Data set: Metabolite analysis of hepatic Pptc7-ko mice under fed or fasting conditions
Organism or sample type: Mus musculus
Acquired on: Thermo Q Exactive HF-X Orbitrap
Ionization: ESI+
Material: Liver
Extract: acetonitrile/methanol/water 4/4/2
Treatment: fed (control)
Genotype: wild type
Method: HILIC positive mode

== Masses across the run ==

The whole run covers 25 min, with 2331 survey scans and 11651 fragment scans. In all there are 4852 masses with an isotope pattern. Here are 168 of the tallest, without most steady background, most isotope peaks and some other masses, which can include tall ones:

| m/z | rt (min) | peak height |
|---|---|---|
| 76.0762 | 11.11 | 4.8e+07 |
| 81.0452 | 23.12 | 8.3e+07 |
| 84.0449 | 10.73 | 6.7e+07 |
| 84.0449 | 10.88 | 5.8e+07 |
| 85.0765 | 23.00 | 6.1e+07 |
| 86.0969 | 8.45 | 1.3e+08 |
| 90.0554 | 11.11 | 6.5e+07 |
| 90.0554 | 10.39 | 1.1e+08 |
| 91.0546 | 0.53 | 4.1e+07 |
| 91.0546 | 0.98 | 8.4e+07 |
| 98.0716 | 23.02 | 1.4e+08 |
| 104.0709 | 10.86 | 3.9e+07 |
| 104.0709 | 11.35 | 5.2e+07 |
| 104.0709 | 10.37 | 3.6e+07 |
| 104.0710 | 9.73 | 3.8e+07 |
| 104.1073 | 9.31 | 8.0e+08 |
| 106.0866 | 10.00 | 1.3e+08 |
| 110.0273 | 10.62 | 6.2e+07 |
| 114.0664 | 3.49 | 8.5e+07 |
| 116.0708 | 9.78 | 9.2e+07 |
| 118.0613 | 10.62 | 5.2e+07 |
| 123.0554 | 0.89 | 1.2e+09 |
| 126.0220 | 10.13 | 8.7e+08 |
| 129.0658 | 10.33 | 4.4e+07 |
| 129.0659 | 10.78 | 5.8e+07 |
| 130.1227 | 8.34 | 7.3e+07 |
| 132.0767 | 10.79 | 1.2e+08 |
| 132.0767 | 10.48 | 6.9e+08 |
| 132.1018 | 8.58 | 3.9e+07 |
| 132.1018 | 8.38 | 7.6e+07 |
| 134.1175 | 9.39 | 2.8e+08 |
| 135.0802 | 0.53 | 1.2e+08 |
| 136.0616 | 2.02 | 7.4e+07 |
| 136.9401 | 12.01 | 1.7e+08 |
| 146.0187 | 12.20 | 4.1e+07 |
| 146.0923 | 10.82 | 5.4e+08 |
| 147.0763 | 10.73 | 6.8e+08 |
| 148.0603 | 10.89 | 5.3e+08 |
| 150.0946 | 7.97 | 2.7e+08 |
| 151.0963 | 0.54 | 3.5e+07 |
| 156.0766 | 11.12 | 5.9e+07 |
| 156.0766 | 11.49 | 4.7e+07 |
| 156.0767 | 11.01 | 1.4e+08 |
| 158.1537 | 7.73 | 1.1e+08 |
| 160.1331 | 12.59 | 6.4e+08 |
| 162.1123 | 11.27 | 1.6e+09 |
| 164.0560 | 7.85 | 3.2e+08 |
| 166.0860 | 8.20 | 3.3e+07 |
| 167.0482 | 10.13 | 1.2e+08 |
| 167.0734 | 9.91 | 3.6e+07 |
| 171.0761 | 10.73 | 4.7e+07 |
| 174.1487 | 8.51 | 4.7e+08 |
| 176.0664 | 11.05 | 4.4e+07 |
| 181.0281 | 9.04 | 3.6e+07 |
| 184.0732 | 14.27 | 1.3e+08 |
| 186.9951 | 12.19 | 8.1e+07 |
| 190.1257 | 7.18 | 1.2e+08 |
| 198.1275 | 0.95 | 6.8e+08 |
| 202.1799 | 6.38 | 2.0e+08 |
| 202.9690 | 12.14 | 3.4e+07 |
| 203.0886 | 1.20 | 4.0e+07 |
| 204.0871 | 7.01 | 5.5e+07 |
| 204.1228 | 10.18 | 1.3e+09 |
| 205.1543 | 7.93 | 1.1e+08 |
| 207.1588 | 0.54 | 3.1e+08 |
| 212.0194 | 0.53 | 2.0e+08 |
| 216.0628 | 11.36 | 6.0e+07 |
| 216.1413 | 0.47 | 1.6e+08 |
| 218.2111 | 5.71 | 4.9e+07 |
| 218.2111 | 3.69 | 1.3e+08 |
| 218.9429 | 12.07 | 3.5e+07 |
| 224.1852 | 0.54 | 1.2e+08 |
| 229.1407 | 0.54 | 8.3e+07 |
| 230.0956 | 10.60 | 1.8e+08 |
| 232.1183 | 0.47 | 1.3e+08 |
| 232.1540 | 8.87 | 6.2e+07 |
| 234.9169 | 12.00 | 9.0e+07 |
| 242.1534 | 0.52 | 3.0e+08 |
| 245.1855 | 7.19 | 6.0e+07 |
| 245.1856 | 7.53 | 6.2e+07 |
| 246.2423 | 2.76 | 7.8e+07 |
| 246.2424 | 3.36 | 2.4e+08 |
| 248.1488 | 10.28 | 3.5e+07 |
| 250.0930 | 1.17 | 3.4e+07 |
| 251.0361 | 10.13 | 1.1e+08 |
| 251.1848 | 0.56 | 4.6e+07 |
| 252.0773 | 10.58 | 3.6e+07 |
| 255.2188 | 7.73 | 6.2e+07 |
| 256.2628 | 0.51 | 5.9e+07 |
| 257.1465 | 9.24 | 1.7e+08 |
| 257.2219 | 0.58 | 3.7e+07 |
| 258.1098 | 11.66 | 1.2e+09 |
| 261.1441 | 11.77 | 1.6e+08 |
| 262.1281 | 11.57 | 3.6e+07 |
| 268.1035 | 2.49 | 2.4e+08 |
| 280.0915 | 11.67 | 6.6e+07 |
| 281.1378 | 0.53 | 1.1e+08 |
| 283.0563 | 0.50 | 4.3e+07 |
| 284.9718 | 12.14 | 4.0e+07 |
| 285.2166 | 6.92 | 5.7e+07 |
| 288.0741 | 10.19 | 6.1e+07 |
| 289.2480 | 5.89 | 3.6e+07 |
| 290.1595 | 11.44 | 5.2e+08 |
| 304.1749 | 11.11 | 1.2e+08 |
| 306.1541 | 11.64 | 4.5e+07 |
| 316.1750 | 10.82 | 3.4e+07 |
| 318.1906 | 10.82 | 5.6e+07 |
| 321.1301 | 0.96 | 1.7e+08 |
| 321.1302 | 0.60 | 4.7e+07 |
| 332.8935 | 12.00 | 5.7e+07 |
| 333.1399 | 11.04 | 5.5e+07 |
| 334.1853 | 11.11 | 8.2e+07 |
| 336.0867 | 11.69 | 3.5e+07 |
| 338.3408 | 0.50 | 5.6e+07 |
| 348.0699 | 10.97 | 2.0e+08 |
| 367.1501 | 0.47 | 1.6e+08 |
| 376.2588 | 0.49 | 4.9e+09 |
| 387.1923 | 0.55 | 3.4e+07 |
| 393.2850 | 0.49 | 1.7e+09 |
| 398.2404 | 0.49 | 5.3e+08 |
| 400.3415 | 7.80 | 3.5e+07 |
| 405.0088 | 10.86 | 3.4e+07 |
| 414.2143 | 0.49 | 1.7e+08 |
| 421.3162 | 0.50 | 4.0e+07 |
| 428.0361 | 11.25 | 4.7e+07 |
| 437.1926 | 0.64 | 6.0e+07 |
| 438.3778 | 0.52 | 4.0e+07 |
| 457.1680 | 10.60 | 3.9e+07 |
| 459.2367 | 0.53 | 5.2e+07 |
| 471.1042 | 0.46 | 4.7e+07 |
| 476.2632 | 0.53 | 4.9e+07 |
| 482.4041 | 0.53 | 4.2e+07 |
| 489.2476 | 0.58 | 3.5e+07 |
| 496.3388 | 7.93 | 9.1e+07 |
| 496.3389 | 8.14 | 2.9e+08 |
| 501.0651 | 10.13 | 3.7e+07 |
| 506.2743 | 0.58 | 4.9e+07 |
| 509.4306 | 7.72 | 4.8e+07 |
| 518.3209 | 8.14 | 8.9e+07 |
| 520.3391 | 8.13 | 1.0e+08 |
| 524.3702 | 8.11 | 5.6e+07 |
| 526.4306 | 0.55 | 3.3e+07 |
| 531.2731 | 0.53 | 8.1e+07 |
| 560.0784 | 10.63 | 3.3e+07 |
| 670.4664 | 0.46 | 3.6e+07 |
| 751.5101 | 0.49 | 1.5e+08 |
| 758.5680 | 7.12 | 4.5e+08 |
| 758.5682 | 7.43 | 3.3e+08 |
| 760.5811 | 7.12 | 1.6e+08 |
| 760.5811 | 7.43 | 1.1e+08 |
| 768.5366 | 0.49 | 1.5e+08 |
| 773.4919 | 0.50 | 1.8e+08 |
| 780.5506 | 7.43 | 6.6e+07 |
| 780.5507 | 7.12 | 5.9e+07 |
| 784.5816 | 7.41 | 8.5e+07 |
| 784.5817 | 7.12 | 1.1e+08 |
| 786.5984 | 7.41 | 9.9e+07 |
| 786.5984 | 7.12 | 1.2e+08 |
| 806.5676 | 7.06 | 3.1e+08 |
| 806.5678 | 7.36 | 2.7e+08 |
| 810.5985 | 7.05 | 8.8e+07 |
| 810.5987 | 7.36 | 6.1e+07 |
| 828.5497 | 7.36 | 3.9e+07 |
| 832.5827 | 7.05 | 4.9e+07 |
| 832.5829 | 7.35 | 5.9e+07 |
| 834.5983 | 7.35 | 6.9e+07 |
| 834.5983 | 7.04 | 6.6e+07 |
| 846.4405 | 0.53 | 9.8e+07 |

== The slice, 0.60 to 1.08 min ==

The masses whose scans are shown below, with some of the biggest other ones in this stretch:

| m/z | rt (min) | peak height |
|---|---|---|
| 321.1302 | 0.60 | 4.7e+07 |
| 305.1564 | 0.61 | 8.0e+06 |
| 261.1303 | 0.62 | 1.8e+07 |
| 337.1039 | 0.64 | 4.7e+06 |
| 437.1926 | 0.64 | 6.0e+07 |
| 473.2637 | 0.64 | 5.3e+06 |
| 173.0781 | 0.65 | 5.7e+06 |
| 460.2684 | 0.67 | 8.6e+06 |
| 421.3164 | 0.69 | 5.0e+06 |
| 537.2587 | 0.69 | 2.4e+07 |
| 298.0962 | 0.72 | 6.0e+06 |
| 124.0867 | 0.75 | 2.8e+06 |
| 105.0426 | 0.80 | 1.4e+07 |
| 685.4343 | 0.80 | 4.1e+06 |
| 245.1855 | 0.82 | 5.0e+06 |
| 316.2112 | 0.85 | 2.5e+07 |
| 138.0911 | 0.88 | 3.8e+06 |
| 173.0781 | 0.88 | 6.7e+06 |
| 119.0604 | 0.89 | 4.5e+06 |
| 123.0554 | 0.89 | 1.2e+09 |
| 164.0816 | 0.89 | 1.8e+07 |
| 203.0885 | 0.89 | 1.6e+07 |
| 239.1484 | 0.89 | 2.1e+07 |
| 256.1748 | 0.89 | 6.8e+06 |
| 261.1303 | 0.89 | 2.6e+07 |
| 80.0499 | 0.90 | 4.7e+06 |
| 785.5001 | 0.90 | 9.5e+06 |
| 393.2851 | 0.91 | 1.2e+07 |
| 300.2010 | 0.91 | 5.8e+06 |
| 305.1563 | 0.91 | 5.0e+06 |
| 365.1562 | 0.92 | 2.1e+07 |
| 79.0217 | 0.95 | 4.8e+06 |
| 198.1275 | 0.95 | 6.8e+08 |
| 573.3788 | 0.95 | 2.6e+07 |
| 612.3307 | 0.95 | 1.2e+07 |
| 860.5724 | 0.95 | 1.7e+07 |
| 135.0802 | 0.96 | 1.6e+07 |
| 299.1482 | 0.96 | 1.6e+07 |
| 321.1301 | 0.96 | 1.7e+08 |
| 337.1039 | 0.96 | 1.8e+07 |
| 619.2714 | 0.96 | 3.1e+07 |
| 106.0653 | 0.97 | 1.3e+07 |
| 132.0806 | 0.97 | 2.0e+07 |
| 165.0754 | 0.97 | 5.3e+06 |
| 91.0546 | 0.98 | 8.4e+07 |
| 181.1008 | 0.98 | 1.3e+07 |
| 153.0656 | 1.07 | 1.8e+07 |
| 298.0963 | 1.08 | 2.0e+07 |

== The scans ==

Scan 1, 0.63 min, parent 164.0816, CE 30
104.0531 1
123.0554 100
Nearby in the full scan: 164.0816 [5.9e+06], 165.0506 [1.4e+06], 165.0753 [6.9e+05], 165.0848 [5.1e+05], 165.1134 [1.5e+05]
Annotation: Ion formula C8H10N3O+; adduct and structure open.
Fragment ions:
123.0554 C6H7N2O+ (C2H3N lost)

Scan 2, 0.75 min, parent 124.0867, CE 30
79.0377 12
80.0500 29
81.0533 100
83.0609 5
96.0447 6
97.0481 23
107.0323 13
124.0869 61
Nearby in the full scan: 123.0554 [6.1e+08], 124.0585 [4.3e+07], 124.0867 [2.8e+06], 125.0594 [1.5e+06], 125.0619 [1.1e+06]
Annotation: Ion C6H10N3+, likely [M+H]+ of C6H9N3; structure open. The spectrum may be mixed.

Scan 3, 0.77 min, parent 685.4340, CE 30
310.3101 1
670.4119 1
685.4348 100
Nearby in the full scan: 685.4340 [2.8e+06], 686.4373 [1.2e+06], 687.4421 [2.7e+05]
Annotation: [M+Na]+ of C42H63O4P, probably Tris(2,4-di-tert-butylphenyl)phosphate, CC(C)(C)c1ccc(OP(=O)(Oc2ccc(C(C)(C)C)cc2C(C)(C)C)Oc2ccc(C(C)(C)C)cc2C(C)(C)C)c(C(C)(C)C)c1. Another ion of the same compound would help confirm this.
Fragment ions:
685.4348 C42H63NaO4P+ (precursor)
670.4119 C41H60NaO4P+•

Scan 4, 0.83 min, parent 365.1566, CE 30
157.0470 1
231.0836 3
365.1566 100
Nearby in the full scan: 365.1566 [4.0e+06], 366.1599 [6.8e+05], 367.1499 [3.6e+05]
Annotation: Best ion formula, uncertain: C14H30KO8+. Another ion of the same compound would help confirm this.

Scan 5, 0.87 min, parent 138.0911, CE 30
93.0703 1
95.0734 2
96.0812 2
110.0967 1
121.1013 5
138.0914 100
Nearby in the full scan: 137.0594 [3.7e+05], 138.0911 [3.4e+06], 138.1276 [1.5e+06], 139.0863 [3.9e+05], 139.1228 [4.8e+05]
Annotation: Ion formula C8H12NO+; adduct and structure open.
Fragment ions:
138.0914 C8H12NO+ (precursor)
110.0967 C7H12N+ (CO lost)
96.0812 C6H10N+ (C2H2O lost)
93.0703 C7H9+ (CH3NO lost)

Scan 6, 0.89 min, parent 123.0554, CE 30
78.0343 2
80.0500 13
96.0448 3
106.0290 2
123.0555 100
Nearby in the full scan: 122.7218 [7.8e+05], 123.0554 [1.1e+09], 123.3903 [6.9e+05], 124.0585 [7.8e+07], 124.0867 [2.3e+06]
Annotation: Likely Nicotinamide, NC(=O)c1cccnc1 or a close isomer (C6H6N2O, [M+H]+). Class: Pyridines and derivatives.
Fragment ions:
123.0555 C6H7N2O+ (precursor)
106.0290 C6H4NO+ (NH3 lost)
96.0448 C5H6NO+ (HCN lost)
80.0500 C5H6N+ (HNCO lost)
78.0343 C5H4N+ (CH3NO lost)
Candidates for C6H6N2O [M+H]+, with the chance of each:
Nicotinamide, NC(=O)c1cccnc1 0.45
other 0.55

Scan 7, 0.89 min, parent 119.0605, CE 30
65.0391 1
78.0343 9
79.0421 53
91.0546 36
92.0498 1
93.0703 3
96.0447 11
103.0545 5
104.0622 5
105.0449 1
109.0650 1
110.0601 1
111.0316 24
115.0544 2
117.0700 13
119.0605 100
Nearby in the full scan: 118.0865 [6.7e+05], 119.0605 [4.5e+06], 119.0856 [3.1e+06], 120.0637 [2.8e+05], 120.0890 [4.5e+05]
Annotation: Ion C7H7N2+, likely [M+H]+ of C7H6N2; structure open.

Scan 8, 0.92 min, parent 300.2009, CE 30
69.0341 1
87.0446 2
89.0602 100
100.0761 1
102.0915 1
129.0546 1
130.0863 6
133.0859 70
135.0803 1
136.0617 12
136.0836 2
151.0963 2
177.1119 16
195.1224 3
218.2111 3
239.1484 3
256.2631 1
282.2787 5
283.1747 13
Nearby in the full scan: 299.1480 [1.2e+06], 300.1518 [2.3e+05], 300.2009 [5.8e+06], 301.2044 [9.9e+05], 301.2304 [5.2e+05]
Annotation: [M+NH4]+ of C12H26O7: Hexaethylene glycol, OCCOCCOCCOCCOCCOCCO.
Fragment ions:
283.1747 C12H27O7+ (NH3 lost)
133.0859 C6H13O3+ (piece *CCOCCOCCO)
89.0602 C4H9O2+ (piece *CCOCCO)
Candidates for C12H26O7 [M+NH4]+, with the chance of each:
Hexaethylene glycol, OCCOCCOCCOCCOCCOCCO 0.92
other 0.08

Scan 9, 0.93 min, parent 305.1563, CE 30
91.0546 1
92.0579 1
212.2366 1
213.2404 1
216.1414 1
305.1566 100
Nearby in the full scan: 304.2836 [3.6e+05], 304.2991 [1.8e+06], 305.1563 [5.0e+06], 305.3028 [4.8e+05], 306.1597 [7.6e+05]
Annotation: Comes out with scan 8, and the two masses fit one molecule, C12H26O7, as [M+NH4]+ there and [M+Na]+ here. So this ion is probably C12H26NaO7+.

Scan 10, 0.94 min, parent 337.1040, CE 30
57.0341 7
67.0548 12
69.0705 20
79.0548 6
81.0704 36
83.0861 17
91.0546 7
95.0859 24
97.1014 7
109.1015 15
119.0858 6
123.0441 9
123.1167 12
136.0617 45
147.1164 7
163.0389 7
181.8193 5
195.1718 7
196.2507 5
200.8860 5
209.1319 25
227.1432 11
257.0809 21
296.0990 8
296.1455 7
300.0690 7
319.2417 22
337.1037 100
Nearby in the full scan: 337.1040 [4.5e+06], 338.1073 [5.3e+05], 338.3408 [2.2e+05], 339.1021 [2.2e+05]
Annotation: Ion C15H22KO6+, likely [M+K]+ of C15H22O6; structure open. Another ion of the same compound would help confirm this.
Fragment ions:
337.1037 C15H22KO6+ (precursor)
163.0389 C9H7O3+
147.1164 C11H15+ (C4H7KO6 lost)
123.1167 C9H15+
123.0441 C7H7O2+
119.0858 C9H11+
109.1015 C8H13+
97.1014 C7H13+
95.0859 C7H11+
91.0546 C7H7+
83.0861 C6H11+
81.0704 C6H9+
79.0548 C6H7+
69.0705 C5H9+
67.0548 C5H7+
57.0341 C3H5O+

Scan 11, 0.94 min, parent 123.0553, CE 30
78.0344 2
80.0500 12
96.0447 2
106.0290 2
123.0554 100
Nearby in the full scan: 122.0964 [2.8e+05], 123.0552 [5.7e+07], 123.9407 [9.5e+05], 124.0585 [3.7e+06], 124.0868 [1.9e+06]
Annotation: Likely Nicotinamide, NC(=O)c1cccnc1 or a close isomer (C6H6N2O, [M+H]+).
Fragment ions:
123.0554 C6H7N2O+ (precursor)
106.0290 C6H4NO+ (NH3 lost)
96.0447 C5H6NO+ (HCN lost)
80.0500 C5H6N+ (HNCO lost)
78.0344 C5H4N+ (CH3NO lost)
Candidates for C6H6N2O [M+H]+, with the chance of each:
Nicotinamide, NC(=O)c1cccnc1 0.45
other 0.55

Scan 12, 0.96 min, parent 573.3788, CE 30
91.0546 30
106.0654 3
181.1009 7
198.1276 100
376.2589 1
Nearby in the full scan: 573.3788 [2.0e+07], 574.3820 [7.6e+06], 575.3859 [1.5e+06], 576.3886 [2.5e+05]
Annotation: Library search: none. Tentative formulas, best first: C35H49N4O3+, score 0.11. Small ions: 91.0546 C7H7+. Possible markers: 91.0546 (benzyl or tropylium).

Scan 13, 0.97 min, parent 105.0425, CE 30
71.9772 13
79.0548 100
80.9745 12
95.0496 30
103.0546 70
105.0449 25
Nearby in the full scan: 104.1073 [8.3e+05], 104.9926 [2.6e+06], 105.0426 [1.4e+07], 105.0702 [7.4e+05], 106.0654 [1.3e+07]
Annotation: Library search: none. Formula: undetermined.

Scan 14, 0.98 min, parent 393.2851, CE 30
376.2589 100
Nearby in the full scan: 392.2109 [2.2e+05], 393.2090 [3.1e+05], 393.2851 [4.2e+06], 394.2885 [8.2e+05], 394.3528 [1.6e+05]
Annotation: [M+NH4]+ of C21H33N3O3; best candidate, uncertain: CC(C)(C)C(=O)Nc1cc(NC(=O)C(C)(C)C)cc(NC(=O)C(C)(C)C)c1. Class: Benzene and substituted derivatives. A better scan would help confirm this.
Fragment ions:
376.2589 C21H34N3O3+ (NH3 lost)
Candidates for C21H33N3O3 [M+NH4]+, with the chance of each:
CC(C)(C)C(=O)Nc1cc(NC(=O)C(C)(C)C)cc(NC(=O)C(C)(C)C)c1 0.55
other 0.45

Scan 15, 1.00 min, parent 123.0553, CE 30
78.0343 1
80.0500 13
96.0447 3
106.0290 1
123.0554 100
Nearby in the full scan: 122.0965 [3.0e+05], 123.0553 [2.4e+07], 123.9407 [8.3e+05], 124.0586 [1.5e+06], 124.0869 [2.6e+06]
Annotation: Likely Nicotinamide, NC(=O)c1cccnc1 or a close isomer (C6H6N2O, [M+H]+). Class: Pyridines and derivatives.
Fragment ions:
123.0554 C6H7N2O+ (precursor)
106.0290 C6H4NO+ (NH3 lost)
96.0447 C5H6NO+ (HCN lost)
80.0500 C5H6N+ (HNCO lost)
78.0343 C5H4N+ (CH3NO lost)
Candidates for C6H6N2O [M+H]+, with the chance of each:
Nicotinamide, NC(=O)c1cccnc1 0.45
other 0.55

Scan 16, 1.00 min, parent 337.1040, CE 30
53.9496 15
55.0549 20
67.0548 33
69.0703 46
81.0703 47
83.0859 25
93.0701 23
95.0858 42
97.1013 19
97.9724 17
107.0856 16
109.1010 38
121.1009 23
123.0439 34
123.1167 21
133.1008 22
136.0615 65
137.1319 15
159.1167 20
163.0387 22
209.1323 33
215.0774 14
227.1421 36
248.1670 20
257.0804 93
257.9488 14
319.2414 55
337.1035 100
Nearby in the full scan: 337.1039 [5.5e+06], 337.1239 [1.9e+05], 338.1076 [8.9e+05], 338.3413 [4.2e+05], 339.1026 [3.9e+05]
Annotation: Ion C15H22KO6+, likely [M+K]+ of C15H22O6; structure open. Another ion of the same compound would help confirm this.
Fragment ions:
337.1035 C15H22KO6+ (precursor)
163.0387 C9H7O3+
159.1167 C12H15+ (C3H7KO6 lost)
137.1319 C10H17+ (C5H5KO6 lost)
133.1008 C10H13+
123.1167 C9H15+
123.0439 C7H7O2+
121.1009 C9H13+
109.1010 C8H13+
107.0856 C8H11+
97.1013 C7H13+
95.0858 C7H11+
93.0701 C7H9+
83.0859 C6H11+
81.0703 C6H9+
69.0703 C5H9+
67.0548 C5H7+
55.0549 C4H7+

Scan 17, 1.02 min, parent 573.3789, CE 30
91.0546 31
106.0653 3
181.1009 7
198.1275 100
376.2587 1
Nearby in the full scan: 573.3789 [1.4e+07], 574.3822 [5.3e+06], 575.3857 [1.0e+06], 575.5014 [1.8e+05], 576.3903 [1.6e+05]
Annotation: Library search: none. Tentative formulas, best first: C35H49N4O3+, score 0.08. Small ions: 91.0546 C7H7+. Possible markers: 91.0546 (benzyl or tropylium).

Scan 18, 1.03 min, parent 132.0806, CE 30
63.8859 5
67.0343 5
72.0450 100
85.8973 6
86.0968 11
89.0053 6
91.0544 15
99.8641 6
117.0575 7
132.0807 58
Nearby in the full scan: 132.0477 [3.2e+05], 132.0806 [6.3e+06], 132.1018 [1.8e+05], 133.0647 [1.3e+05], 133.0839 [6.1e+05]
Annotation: Best ion formula, uncertain: C9H10N+.

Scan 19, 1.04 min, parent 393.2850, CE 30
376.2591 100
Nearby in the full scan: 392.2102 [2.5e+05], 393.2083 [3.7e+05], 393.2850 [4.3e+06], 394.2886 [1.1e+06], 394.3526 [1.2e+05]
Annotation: [M+NH4]+ of C21H33N3O3; best candidate, uncertain: CC(C)(C)C(=O)Nc1cc(NC(=O)C(C)(C)C)cc(NC(=O)C(C)(C)C)c1. Class: Benzene and substituted derivatives. A better scan would help confirm this.
Fragment ions:
376.2591 C21H34N3O3+ (NH3 lost)
Candidates for C21H33N3O3 [M+NH4]+, with the chance of each:
CC(C)(C)C(=O)Nc1cc(NC(=O)C(C)(C)C)cc(NC(=O)C(C)(C)C)c1 0.55
other 0.45

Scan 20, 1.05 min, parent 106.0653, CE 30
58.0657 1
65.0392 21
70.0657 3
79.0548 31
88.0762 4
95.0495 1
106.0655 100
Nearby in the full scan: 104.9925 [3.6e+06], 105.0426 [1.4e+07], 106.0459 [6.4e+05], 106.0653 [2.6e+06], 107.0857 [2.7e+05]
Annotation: Best ion formula, uncertain: C7H8N+.
Fragment ions:
106.0655 C7H8N+ (precursor)
79.0548 C6H7+ (HCN lost)
65.0392 C5H5+ (C2H3N lost)

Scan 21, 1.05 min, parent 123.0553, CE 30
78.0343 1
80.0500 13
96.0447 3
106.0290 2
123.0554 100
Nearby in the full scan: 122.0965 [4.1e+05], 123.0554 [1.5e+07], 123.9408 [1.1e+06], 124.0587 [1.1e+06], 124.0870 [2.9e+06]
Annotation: Likely Nicotinamide, NC(=O)c1cccnc1 or a close isomer (C6H6N2O, [M+H]+). Class: Pyridines and derivatives.
Fragment ions:
123.0554 C6H7N2O+ (precursor)
106.0290 C6H4NO+ (NH3 lost)
96.0447 C5H6NO+ (HCN lost)
80.0500 C5H6N+ (HNCO lost)
78.0343 C5H4N+ (CH3NO lost)
Candidates for C6H6N2O [M+H]+, with the chance of each:
Nicotinamide, NC(=O)c1cccnc1 0.45
other 0.55

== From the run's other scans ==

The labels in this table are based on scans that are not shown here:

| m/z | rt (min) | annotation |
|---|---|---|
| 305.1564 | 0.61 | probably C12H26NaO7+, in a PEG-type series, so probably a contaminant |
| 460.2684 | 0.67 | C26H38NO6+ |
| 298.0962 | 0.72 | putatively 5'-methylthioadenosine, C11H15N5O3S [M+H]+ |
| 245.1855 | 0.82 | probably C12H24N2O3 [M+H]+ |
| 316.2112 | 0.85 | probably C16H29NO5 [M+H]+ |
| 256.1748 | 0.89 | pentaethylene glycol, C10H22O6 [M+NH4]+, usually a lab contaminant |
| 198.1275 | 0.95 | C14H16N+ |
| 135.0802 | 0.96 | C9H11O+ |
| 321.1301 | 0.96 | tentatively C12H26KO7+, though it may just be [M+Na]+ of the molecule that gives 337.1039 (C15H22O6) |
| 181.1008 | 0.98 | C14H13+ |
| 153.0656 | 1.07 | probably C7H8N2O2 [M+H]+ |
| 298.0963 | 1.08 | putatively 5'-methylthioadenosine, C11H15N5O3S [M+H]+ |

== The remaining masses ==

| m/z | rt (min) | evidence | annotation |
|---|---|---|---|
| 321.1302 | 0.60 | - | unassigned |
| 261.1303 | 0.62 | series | likely a PEG-type polymer or detergent, in a series 44.026 Da apart in neutral mass |
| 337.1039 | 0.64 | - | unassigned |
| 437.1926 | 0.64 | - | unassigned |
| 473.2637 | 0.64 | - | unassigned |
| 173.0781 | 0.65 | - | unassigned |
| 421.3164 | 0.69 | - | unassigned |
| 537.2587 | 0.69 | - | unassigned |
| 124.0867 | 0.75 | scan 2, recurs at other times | probably C6H9N3 [M+H]+ (the spectrum may be mixed) (perhaps background, or a peak's tail) |
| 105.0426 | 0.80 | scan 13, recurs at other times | unassigned (perhaps background, or a peak's tail) |
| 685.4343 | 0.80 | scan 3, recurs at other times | likely Tris(2,4-di-tert-butylphenyl)phosphate, C42H63O4P [M+Na]+, usually a lab contaminant (perhaps background, or a peak's tail) |
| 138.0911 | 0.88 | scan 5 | C8H12NO+ |
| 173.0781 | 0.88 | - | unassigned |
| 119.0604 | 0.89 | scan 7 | probably C7H6N2 [M+H]+ |
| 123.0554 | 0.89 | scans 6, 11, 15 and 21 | likely Nicotinamide or an isomer, C6H6N2O [M+H]+ |
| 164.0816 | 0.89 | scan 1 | C8H10N3O+ |
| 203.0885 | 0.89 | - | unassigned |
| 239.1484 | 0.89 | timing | probably [M+H]+ of the molecule that gives 256.1748 (pentaethylene glycol), usually a lab contaminant |
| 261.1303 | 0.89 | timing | probably [M+Na]+ of the molecule that gives 256.1748 (pentaethylene glycol), usually a lab contaminant |
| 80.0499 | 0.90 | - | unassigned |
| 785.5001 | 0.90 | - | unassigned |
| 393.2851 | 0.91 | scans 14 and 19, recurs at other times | tentatively CC(C)(C)C(=O)Nc1cc(NC(=O)C(C)(C)C)cc(NC(=O)C(C)(C)C)c1, C21H33N3O3 [M+NH4]+, usually a lab contaminant (perhaps background, or a peak's tail) |
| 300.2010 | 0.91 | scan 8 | Hexaethylene glycol, C12H26O7 [M+NH4]+, usually a lab contaminant |
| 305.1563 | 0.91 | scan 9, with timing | probably [M+Na]+ of the molecule that gives 300.2010 (Hexaethylene glycol), usually a lab contaminant |
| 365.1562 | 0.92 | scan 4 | tentatively C14H30KO8+ |
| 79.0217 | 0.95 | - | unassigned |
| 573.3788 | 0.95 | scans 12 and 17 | unassigned |
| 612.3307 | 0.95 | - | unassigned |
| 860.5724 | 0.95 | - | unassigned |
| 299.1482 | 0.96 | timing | probably [M+H]+ of the molecule that gives 337.1039 (C15H22O6) |
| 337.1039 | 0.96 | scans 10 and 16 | probably C15H22O6 [M+K]+ |
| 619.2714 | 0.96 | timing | probably [2M+Na]+ of the molecule that gives 337.1039 (C15H22O6) |
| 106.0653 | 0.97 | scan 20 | tentatively C7H8N+ |
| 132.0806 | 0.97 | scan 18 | tentatively C9H10N+ |
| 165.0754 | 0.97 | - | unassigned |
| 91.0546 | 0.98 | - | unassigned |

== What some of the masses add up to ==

- At 0.89 min, 3 masses probably come from one molecule, pentaethylene glycol (C10H22O6), usually a lab contaminant: 256.1748 [M+NH4]+, 239.1484 [M+H]+ and 261.1303 [M+Na]+.
- At 0.91 min, 2 masses probably come from one molecule, Hexaethylene glycol (C12H26O7), usually a lab contaminant: 300.2010 [M+NH4]+ and 305.1563 [M+Na]+.
- At 0.96 min, 3 masses probably come from one molecule, C15H22O6: 337.1039 [M+K]+, 299.1482 [M+H]+ and 619.2714 [2M+Na]+.